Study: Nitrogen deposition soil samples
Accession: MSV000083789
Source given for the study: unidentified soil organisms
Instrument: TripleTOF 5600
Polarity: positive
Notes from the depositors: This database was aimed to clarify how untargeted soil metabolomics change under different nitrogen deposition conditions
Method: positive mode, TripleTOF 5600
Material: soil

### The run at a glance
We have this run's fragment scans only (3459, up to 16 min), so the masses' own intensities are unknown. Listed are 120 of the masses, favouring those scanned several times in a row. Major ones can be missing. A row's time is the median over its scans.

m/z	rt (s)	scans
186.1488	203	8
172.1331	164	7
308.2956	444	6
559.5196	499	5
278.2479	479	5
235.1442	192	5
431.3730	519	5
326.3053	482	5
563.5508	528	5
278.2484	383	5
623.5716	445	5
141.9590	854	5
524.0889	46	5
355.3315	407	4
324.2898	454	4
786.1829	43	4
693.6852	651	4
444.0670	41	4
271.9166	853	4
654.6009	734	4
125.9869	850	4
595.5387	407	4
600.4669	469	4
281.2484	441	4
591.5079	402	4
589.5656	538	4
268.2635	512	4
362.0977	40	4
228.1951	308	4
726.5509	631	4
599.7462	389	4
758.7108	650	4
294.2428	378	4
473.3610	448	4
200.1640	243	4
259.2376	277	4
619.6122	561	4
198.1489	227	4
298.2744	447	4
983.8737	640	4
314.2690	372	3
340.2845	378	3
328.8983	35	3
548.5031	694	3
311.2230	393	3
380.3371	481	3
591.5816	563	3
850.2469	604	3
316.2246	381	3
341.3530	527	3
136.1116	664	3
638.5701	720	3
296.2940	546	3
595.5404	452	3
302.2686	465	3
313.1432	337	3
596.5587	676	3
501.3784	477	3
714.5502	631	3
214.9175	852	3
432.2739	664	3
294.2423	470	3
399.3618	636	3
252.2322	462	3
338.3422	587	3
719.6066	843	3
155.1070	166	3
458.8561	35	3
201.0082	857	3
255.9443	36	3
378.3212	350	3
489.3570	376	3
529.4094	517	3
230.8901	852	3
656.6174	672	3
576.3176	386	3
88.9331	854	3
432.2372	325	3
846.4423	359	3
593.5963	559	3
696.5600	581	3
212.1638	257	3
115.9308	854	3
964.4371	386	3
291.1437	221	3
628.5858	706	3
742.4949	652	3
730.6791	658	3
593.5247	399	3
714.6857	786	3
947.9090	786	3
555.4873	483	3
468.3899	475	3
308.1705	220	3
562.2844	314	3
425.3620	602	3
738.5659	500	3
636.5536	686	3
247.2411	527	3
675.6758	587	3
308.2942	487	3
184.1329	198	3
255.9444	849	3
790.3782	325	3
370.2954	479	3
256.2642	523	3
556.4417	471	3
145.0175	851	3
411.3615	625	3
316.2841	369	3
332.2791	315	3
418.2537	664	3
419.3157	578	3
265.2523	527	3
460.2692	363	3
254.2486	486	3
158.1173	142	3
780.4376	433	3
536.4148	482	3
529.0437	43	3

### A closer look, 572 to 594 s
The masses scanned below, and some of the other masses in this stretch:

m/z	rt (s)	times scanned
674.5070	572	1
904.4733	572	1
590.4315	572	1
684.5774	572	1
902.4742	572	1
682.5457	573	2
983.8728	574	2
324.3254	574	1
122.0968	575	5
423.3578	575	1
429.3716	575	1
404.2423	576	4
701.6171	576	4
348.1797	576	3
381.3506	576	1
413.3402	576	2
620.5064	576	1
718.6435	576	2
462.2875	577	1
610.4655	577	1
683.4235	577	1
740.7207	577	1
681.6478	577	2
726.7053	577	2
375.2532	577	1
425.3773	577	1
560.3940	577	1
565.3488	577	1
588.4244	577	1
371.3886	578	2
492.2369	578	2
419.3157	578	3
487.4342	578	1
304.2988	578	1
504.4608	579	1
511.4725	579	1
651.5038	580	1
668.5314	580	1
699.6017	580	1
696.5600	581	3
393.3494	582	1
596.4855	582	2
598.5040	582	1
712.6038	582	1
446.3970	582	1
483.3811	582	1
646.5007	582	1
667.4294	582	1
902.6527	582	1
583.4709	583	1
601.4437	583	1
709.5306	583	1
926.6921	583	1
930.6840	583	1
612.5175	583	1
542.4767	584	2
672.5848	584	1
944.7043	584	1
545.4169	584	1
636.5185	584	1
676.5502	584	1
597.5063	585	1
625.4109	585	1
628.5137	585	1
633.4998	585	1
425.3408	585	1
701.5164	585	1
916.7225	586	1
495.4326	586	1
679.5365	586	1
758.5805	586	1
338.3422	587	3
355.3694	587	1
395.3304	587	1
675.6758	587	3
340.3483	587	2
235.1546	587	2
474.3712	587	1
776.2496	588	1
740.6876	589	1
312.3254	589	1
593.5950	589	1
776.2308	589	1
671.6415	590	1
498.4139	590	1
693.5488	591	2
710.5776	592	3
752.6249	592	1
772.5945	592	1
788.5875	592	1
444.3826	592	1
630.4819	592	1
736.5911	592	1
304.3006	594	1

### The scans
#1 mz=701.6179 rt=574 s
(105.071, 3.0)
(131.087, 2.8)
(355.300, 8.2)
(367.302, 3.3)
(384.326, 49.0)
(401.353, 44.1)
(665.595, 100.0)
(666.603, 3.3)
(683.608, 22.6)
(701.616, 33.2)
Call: Tentatively CCCCCCC(O)CCCCCCCCCCC(=O)NCc1cccc(CNC(=O)CCCCCCCCCCC(O)CCCCCC)c1 or a related isomer (C44H80N2O4, [M+H]+). (p = 0.55). Likely class: Fatty Acyls.
Annotated peaks: 355.300: C25H39O+; 384.326: C26H42NO+; 401.353: C26H45N2O+; 665.595: C44H77N2O2+ (2 H2O lost); 683.608: C44H79N2O3+ (H2O lost); 701.616: C44H81N2O4+ (precursor)

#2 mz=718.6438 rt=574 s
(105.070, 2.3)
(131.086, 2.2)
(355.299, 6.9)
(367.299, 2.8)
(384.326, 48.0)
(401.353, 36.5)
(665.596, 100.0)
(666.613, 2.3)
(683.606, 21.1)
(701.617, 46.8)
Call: Likely formula C44H80N2O4 ([M+NH4]+, ion C44H84N3O4+). (p = 0.72).
Annotated peaks: 401.353: C26H45N2O+; 665.596: C44H77N2O2+ (2 H2O + NH3 lost); 683.606: C44H79N2O3+ (H2O + NH3 lost); 701.617: C44H81N2O4+ (NH3 lost)

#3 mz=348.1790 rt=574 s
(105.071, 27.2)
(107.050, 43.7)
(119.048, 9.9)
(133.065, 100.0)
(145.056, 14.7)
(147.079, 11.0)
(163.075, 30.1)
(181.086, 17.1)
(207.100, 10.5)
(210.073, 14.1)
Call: Likely formula C19H22O5 ([M+NH4]+, ion C19H26NO5+). (p = 0.73).
Candidates for C19H22O5 [M+NH4]+, with the chance of each: OCC(O)COc1ccc(Cc2ccc(OCC3CO3)cc2)cc1, p=13%; OCC(O)COc1ccccc1Cc1ccccc1OCC1CO1, p=6%; OCC(O)COc1ccccc1Cc1ccc(OCC2CO2)cc1, p=5%; other, p=76%
Annotated peaks: 105.071: C8H9+; 107.050: C7H7O+; 119.048: C8H7O+; 133.065: C9H9O+; 163.075: C10H11O2+; 181.086: C10H13O3+

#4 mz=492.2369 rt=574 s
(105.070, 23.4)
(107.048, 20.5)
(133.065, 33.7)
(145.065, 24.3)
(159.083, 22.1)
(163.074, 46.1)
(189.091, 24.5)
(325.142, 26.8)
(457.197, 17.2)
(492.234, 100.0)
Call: By mass alone: 105.070 C8H9+. No formula scored well. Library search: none.

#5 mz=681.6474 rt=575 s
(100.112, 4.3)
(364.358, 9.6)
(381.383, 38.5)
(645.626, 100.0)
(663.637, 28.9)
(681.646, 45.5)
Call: Likely formula C42H84N2O4 ([M+H]+, ion C42H85N2O4+).

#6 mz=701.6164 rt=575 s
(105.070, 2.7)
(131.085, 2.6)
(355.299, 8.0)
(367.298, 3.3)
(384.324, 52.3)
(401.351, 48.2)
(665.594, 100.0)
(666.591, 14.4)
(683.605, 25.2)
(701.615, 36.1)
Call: Best ion formula, uncertain: C44H81N2O4+.

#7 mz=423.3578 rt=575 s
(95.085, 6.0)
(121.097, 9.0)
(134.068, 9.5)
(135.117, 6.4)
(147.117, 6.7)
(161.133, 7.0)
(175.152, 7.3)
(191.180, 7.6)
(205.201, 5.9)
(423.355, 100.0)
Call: By mass alone: 161.133 C12H17+, 135.117 C10H15+. Ranked ion formulas (unconfirmed): C25H47N2O3+ 0.50. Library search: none.

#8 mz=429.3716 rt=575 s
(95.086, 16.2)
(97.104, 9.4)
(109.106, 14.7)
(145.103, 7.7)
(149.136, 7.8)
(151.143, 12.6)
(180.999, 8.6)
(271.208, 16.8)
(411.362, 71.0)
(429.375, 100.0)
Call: Composition C29H49O2+; not identified further. (p = 0.99).
Annotated peaks: 95.086: C7H11+; 271.208: C19H27O+; 411.362: C29H47O+ (H2O lost); 429.375: C29H49O2+ (precursor)

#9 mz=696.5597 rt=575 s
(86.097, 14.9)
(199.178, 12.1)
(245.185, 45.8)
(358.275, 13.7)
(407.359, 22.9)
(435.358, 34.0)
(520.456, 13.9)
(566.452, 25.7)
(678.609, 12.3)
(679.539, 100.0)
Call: Likely formula C38H70N4O6 ([M+NH4]+, ion C38H74N5O6+). A better scan would help confirm this. (p = 0.75).
Candidates for C38H70N4O6 [M+NH4]+, with the chance of each: CCCCCCCCCCCC1CC(=O)NC(CC(C)C)C(=O)NC(CC(C)C)C(=O)NC(CC(C)C)C(=O)NC(CC(C)C)C(=O)O1 (in silico), p=7%; CC(C)CCCCCCCCC1CC(=O)NC(CC(C)C)C(=O)NC(CC(C)C)C(=O)NC(CC(C)C)C(=O)NC(CC(C)C)C(=O)O1 (in silico), p=3%; other, p=90%
Annotated peaks: 86.097: C5H12N+; 358.275: C23H36NO2+; 407.359: C20H47N4O4+; 566.452: C32H60N3O5+; 679.539: C38H71N4O6+ (NH3 lost)

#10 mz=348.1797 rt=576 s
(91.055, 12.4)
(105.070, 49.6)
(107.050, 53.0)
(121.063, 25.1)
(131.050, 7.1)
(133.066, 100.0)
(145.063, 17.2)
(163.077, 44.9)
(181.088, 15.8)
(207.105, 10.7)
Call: Likely formula C19H22O5 ([M+NH4]+, ion C19H26NO5+). (p = 0.75).
Candidates for C19H22O5 [M+NH4]+, with the chance of each: OCC(O)COc1ccc(Cc2ccc(OCC3CO3)cc2)cc1, p=14%; OCC(O)COc1ccccc1Cc1ccccc1OCC1CO1, p=6%; OCC(O)COc1ccccc1Cc1ccc(OCC2CO2)cc1, p=5%; other, p=75%
Annotated peaks: 91.055: C7H7+; 105.070: C8H9+; 107.050: C7H7O+; 131.050: C9H7O+; 133.066: C9H9O+; 181.088: C13H11N+•

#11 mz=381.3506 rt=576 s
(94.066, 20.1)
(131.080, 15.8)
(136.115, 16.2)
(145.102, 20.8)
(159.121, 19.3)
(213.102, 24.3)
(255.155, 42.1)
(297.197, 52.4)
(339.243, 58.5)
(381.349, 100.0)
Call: By mass alone: 145.102 C11H13+, 94.066 C6H8N+. No formula scored well. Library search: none.

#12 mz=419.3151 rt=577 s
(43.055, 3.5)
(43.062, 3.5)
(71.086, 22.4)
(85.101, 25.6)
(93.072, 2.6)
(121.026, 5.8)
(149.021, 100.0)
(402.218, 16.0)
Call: Composition C26H43O4+; not identified further. A better scan would help confirm this. Some main peaks are unassigned, so the spectrum may be mixed.

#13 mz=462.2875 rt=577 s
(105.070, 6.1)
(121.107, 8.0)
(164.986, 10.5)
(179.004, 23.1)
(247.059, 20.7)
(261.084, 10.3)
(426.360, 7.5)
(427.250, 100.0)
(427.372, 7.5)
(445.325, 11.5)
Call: Losses from the precursor: H2O + NH3 to 427.250. By mass alone: 105.070 C8H9+. No formula scored well. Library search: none.

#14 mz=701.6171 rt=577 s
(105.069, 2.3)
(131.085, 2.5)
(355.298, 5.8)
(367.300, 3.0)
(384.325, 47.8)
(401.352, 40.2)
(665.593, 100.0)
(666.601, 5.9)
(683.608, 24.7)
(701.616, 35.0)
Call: Best ion formula, uncertain: C44H81N2O4+. (p = 0.83). Likely class: Fatty Acyls.
Annotated peaks: 384.325: C26H42NO+; 683.608: C44H79N2O3+ (H2O lost); 701.616: C44H81N2O4+ (precursor)

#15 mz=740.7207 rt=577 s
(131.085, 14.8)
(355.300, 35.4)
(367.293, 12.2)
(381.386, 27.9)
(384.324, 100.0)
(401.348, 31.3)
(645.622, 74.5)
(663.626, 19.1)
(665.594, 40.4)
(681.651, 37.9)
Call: Losses from the precursor: C3H9N to 681.651. No formula scored well. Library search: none.

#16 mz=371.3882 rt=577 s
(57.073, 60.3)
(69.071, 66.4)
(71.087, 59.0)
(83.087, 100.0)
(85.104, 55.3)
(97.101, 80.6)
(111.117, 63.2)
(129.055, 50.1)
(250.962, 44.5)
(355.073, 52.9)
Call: Composition C24H51O2+; not identified further. A better scan would help confirm this.

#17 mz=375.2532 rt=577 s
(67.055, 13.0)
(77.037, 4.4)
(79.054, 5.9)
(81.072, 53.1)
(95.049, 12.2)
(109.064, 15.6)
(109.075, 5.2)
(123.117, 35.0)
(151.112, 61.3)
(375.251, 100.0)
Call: By mass alone: 123.117 C9H15+, 79.054 C6H7+, 67.055 C5H7+. No formula scored well. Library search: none.

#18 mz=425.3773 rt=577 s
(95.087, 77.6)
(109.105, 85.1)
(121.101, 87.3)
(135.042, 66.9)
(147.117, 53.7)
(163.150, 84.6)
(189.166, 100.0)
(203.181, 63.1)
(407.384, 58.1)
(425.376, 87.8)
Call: Composition C30H49O+; not identified further.

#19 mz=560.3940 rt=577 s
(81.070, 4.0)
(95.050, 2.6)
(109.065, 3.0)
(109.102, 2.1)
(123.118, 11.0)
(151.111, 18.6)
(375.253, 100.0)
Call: Lipid: TG 30:6 (C33H50O6, [M+NH4]+). Only the total of carbons and double bonds is known.
Annotated peaks: 123.118: C9H15+; 151.111: C10H15O+; 375.253: C23H35O4+

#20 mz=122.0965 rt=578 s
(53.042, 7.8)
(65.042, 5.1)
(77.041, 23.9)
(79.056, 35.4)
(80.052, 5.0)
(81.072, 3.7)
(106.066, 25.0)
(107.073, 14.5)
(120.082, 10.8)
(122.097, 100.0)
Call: Composition C8H12N+; not identified further. A better scan would help confirm this.

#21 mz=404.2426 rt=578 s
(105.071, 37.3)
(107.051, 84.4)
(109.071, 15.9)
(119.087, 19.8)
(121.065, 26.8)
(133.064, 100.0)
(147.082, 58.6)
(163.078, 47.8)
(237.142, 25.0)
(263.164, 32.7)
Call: Likely formula C23H30O5 ([M+NH4]+, ion C23H34NO5+). (p = 0.70).
Annotated peaks: 105.071: C8H9+; 119.087: C9H11+; 121.065: C8H9O+; 133.064: C9H9O+; 147.082: C10H11O+; 263.164: C16H23O3+

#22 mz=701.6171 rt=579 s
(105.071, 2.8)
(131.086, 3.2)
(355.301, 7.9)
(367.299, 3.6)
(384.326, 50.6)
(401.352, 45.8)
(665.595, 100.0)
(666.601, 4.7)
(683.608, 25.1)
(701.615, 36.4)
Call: Tentatively CCCCCCC(O)CCCCCCCCCCC(=O)NCc1cccc(CNC(=O)CCCCCCCCCCC(O)CCCCCC)c1 or a related isomer (C44H80N2O4, [M+H]+). (p = 0.55). Likely class: Fatty Acyls.
Annotated peaks: 355.301: C25H39O+; 384.326: C26H42NO+; 401.352: C26H45N2O+; 665.595: C44H77N2O2+ (2 H2O lost); 683.608: C44H79N2O3+ (H2O lost); 701.615: C44H81N2O4+ (precursor)

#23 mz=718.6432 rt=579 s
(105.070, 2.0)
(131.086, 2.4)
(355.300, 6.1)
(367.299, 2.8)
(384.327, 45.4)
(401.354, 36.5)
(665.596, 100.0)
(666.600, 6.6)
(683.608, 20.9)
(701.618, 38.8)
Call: Likely formula C44H80N2O4 ([M+NH4]+, ion C44H84N3O4+). (p = 0.72).
Annotated peaks: 355.300: C25H39O+; 384.327: C26H42NO+; 401.354: C26H45N2O+; 665.596: C44H77N2O2+ (2 H2O + NH3 lost); 683.608: C44H79N2O3+ (H2O + NH3 lost); 701.618: C44H81N2O4+ (NH3 lost)

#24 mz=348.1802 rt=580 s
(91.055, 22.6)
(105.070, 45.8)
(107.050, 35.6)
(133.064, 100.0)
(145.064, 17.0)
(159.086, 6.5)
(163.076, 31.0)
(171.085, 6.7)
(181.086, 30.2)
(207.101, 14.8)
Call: Likely formula C19H22O5 ([M+NH4]+, ion C19H26NO5+). (p = 0.74).
Candidates for C19H22O5 [M+NH4]+, with the chance of each: OCC(O)COc1ccc(Cc2ccc(OCC3CO3)cc2)cc1, p=14%; OCC(O)COc1ccccc1Cc1ccccc1OCC1CO1, p=6%; OCC(O)COc1ccccc1Cc1ccc(OCC2CO2)cc1, p=5%; other, p=75%
Annotated peaks: 91.055: C7H7+; 105.070: C8H9+; 107.050: C7H7O+; 133.064: C9H9O+; 145.064: C10H9O+; 163.076: C10H11O2+; 181.086: C10H13O3+; 207.101: C12H15O3+

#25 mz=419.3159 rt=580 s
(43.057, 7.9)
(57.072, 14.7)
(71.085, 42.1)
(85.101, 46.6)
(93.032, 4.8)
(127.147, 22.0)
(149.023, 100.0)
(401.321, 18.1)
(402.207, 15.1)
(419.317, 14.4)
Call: Ranked ion formulas (unconfirmed): C26H43O4+ 0.74. If right, neutral C26H42O4, [M+H]+. Assuming C26H43O4+: assigned product ions: 149.023 C8H5O3+, 127.147 C9H19+, 85.101 C6H13+, 71.085 C5H11+. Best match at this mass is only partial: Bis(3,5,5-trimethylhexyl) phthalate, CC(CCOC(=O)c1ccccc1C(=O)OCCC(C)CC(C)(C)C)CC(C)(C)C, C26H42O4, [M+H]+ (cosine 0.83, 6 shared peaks).

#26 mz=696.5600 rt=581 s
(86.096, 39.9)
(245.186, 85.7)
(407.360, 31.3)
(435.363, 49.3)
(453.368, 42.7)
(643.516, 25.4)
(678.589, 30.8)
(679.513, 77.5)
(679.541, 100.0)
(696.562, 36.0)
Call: Likely formula C38H70N4O6 ([M+NH4]+, ion C38H74N5O6+). A better scan would help confirm this. (p = 0.75).
Annotated peaks: 86.096: C5H12N+; 245.186: C12H25N2O3+; 407.360: C20H47N4O4+; 643.516: C38H67N4O4+ (2 H2O + NH3 lost); 679.541: C38H71N4O6+ (NH3 lost); 696.562: C38H74N5O6+ (precursor)

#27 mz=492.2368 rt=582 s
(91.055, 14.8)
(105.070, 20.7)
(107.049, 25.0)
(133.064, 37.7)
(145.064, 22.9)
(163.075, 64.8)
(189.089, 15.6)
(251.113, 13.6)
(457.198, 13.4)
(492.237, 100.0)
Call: Likely formula C29H30O6 ([M+NH4]+, ion C29H34NO6+). (p = 0.94).
Candidates for C29H30O6 [M+NH4]+, with the chance of each: c1ccc(OCC2CO2)c(Cc2cccc(Cc3ccccc3OCC3CO3)c2OCC2CO2)c1, p=9%; CC(c1ccc(OCC2CO2)cc1)(c1ccc(OCC2CO2)cc1)c1ccc(OCC2CO2)cc1, p=6%; c1cc(OCC2CO2)ccc1Cc1ccc(Cc2ccc(OCC3CO3)cc2)c(OCC2CO2)c1, p=4%; other, p=81%
Annotated peaks: 91.055: C7H7+; 105.070: C8H9+; 107.049: C7H7O+; 133.064: C9H9O+; 163.075: C10H11O2+; 492.237: C29H34NO6+ (precursor)

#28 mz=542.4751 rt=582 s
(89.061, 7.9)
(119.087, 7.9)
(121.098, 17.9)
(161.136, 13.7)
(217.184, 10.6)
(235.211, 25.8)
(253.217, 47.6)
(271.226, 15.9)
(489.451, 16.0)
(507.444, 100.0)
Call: Likely formula C32H60O5 ([M+NH4]+, ion C32H64NO5+). (p = 0.95).
Annotated peaks: 119.087: C9H11+; 217.184: C15H23N+•; 253.217: C16H29O2+; 271.226: C16H31O3+; 489.451: C29H61O5+ (C3H3N lost); 507.444: C32H59O4+ (H2O + NH3 lost)

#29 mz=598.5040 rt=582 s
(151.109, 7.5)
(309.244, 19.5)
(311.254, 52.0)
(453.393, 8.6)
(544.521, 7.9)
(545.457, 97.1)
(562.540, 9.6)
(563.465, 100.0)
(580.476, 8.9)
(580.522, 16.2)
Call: Likely formula C35H64O6 ([M+NH4]+, ion C35H68NO6+). A better scan would help confirm this. (p = 0.90).
Annotated peaks: 309.244: C19H33O3+; 453.393: C28H53O4+; 545.457: C35H61O4+ (2 H2O + NH3 lost); 563.465: C35H63O5+ (H2O + NH3 lost)

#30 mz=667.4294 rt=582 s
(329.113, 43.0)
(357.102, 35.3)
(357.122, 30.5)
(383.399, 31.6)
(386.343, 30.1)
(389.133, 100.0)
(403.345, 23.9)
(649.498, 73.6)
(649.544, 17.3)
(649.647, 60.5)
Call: Best ion formula, uncertain: C39H64KO6+. This ion alone may not settle the call.

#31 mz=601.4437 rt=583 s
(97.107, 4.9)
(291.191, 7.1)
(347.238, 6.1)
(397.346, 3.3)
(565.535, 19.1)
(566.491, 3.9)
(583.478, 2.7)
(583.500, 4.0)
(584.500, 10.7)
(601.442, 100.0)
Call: Composition C35H62NaO6+; not identified further. This ion alone may not settle the call.

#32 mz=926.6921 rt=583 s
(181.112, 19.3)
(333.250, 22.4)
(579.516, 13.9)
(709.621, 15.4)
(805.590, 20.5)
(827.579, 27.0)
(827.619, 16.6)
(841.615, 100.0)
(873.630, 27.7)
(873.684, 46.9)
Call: Best ion formula, uncertain: C52H96NO12+. This ion alone may not settle the call. (p = 0.72).
Annotated peaks: 827.579: C45H81NO12+•; 827.619: C46H85NO11+•; 841.615: C51H85O9+

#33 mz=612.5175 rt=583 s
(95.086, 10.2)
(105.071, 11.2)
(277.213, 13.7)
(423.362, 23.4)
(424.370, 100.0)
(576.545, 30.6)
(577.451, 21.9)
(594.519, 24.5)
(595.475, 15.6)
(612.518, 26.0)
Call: Losses from the precursor: HCl to 576.545. By mass alone: 105.071 C8H9+, 95.086 C7H11+. No formula scored well. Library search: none.

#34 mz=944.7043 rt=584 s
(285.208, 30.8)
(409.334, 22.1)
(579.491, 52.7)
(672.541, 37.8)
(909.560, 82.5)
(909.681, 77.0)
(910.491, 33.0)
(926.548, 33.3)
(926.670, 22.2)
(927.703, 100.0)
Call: Likely formula C52H97NO13 ([M+H]+, ion C52H98NO13+). (p = 0.77).
Annotated peaks: 285.208: C16H29O4+; 409.334: C25H45O4+; 579.491: C35H65NO5+•; 672.541: C38H74NO8+; 926.670: C52H94O13+•; 927.703: C52H97NO12+•

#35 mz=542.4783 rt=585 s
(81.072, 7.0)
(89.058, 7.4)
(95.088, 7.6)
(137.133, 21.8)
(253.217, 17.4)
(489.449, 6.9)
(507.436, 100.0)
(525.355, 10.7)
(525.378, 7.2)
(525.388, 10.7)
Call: Best ion formula, uncertain: C32H64NO5+.

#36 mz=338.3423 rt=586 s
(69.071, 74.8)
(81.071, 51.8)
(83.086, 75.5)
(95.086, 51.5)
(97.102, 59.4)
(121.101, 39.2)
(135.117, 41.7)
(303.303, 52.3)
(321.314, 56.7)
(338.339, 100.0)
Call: By mass alone: 135.117 C10H15+, 121.101 C9H13+, 97.102 C7H13+, 95.086 C7H11+, 83.086 C6H11+, 81.071 C6H9+. No formula scored well. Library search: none.

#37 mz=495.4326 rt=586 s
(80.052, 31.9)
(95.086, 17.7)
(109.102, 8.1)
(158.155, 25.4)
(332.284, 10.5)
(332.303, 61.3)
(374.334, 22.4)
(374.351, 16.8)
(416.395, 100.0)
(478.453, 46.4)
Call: By mass alone: 109.102 C8H13+, 95.086 C7H11+. No formula scored well. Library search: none.

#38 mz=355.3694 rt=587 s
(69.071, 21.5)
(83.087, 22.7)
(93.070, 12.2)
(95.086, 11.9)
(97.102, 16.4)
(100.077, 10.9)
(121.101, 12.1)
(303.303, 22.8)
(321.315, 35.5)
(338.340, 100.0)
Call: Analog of FA 22:1 amide; mass difference +17.0265, +H3N. Ion formula C22H47N2O+. Most simply ammonia added, most simply the ammonium adduct of the same compound, position undetermined. Treat the relationship as a lead only.
Annotated peaks: 69.071: C5H9+; 83.087: C6H11+; 93.070: C7H9+; 95.086: C7H11+; 97.102: C7H13+; 100.077: C5H10NO+; 121.101: C9H13+; 338.340: C22H44NO+ (NH3 lost)

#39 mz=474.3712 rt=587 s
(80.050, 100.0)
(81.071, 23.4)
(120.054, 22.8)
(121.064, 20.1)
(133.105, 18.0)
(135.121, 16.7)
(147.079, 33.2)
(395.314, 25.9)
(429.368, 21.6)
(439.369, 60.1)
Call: By mass alone: 81.071 C6H9+, 80.050 C5H6N+. No formula scored well. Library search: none.

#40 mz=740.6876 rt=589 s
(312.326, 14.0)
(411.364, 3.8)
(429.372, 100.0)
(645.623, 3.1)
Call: Ranked ion formulas (unconfirmed): C49H90NO3+ 0.48. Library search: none.

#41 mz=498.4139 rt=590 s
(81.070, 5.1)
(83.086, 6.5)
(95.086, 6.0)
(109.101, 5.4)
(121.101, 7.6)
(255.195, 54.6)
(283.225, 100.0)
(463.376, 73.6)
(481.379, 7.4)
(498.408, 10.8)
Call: DG 12:1_14:1, C29H52O5, [M+NH4]+; diacylglycerol by its class-specific fragments.
Annotated peaks: 81.070: C6H9+; 83.086: C6H11+; 95.086: C7H11+; 109.101: C8H13+; 121.101: C9H13+; 255.195: C15H27O3+; 463.376: C29H51O4+ (H2O + NH3 lost)

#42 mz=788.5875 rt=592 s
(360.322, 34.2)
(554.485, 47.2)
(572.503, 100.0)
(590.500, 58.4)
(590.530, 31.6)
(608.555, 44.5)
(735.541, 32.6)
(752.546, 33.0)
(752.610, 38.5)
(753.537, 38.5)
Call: Losses from the precursor: HCl to 752.610. No formula scored well. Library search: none.

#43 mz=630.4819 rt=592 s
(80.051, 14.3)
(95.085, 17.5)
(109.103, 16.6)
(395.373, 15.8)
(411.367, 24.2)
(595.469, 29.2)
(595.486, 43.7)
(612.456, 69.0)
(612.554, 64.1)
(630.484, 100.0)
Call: No formula scored well. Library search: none.

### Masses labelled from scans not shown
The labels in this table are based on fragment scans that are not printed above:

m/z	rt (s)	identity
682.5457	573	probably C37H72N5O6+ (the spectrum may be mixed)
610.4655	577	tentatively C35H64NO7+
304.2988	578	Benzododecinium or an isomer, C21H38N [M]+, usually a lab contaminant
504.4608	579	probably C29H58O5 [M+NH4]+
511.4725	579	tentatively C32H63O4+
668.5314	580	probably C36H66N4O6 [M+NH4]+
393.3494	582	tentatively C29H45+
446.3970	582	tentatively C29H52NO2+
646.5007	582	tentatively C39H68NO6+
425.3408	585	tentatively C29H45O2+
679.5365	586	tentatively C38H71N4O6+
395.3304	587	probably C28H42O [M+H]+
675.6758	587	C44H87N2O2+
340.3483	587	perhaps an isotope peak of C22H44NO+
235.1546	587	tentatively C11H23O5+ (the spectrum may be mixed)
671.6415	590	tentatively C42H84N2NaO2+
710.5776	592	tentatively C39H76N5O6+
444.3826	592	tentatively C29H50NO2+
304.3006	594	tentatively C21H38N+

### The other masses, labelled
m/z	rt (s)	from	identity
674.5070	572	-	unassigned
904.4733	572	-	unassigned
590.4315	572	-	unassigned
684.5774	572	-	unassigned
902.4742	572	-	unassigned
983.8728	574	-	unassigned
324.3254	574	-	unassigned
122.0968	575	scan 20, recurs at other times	probably C8H12N+ (perhaps background, or a peak's tail)
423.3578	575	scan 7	unassigned
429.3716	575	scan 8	C29H49O2+
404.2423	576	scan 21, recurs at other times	probably C23H30O5 [M+NH4]+ (perhaps background, or a peak's tail)
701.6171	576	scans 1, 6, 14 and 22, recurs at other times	tentatively CCCCCCC(O)CCCCCCCCCCC(=O)NCc1cccc(CNC(=O)CCCCCCCCCCC(O)CCCCCC)c1 or an isomer, C44H80N2O4 [M+H]+, usually a lab contaminant (perhaps background, or a peak's tail)
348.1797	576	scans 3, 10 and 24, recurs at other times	probably C19H22O5 [M+NH4]+ (perhaps background, or a peak's tail)
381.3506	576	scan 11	unassigned
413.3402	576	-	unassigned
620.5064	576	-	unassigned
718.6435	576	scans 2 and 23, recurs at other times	probably C44H80N2O4 [M+NH4]+ (perhaps background, or a peak's tail)
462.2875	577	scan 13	unassigned
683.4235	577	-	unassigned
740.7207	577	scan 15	unassigned
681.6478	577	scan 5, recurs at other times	probably C42H84N2O4 [M+H]+ (perhaps background, or a peak's tail)
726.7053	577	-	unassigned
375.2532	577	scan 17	unassigned
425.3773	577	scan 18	probably C30H49O+
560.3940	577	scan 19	TG 30:6, C33H50O6 [M+NH4]+
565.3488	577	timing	probably [M+Na]+ of the molecule that gives 560.3940 (TG 30:6)
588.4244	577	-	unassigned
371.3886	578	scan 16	probably C24H51O2+
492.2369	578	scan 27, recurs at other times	probably C29H30O6 [M+NH4]+ (perhaps background, or a peak's tail)
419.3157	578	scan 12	probably C26H43O4+ (the spectrum may be mixed)
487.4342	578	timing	probably [M+H]+ of the molecule that gives 504.4608 (C29H58O5)
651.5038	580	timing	probably [M+H]+ of the molecule that gives 668.5314 (C36H66N4O6)
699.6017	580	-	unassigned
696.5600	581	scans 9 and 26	probably C38H70N4O6 [M+NH4]+
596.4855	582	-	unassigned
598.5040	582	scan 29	probably C35H64O6 [M+NH4]+
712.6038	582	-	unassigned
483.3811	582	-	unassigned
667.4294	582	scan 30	tentatively C39H64KO6+
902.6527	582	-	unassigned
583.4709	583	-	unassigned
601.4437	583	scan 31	probably C35H62NaO6+
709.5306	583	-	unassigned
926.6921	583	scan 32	tentatively C52H96NO12+
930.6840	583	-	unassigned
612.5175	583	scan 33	unassigned
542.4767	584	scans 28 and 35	probably C32H60O5 [M+NH4]+
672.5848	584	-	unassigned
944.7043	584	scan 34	probably C52H97NO13 [M+H]+
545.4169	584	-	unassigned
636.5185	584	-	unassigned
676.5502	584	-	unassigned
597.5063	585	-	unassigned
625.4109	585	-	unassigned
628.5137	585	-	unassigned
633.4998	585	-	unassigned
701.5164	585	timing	probably [M+Na]+ of the molecule that gives 696.5600 (C38H70N4O6)
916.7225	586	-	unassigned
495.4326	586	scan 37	unassigned
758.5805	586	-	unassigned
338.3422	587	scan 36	unassigned
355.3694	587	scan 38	C22H47N2O+
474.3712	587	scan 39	unassigned
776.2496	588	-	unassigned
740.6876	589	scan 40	unassigned
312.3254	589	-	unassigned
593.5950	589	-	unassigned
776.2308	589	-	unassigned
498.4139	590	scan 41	DG 12:1_14:1, C29H52O5 [M+NH4]+
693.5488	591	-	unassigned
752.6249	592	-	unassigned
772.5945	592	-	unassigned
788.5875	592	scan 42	unassigned
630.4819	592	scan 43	unassigned
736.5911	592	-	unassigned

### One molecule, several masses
- At 577 s, 2 masses probably come from one molecule, TG 30:6 (C33H50O6): 560.3940 [M+NH4]+ and 565.3488 [M+Na]+.
- At 579 s, 2 masses probably come from one molecule, C29H58O5: 504.4608 [M+NH4]+ and 487.4342 [M+H]+.
- At 580 s, 2 masses probably come from one molecule, C36H66N4O6: 668.5314 [M+NH4]+ and 651.5038 [M+H]+.
- At 581 s, 2 masses probably come from one molecule, C38H70N4O6: 696.5600 [M+NH4]+ and 701.5164 [M+Na]+.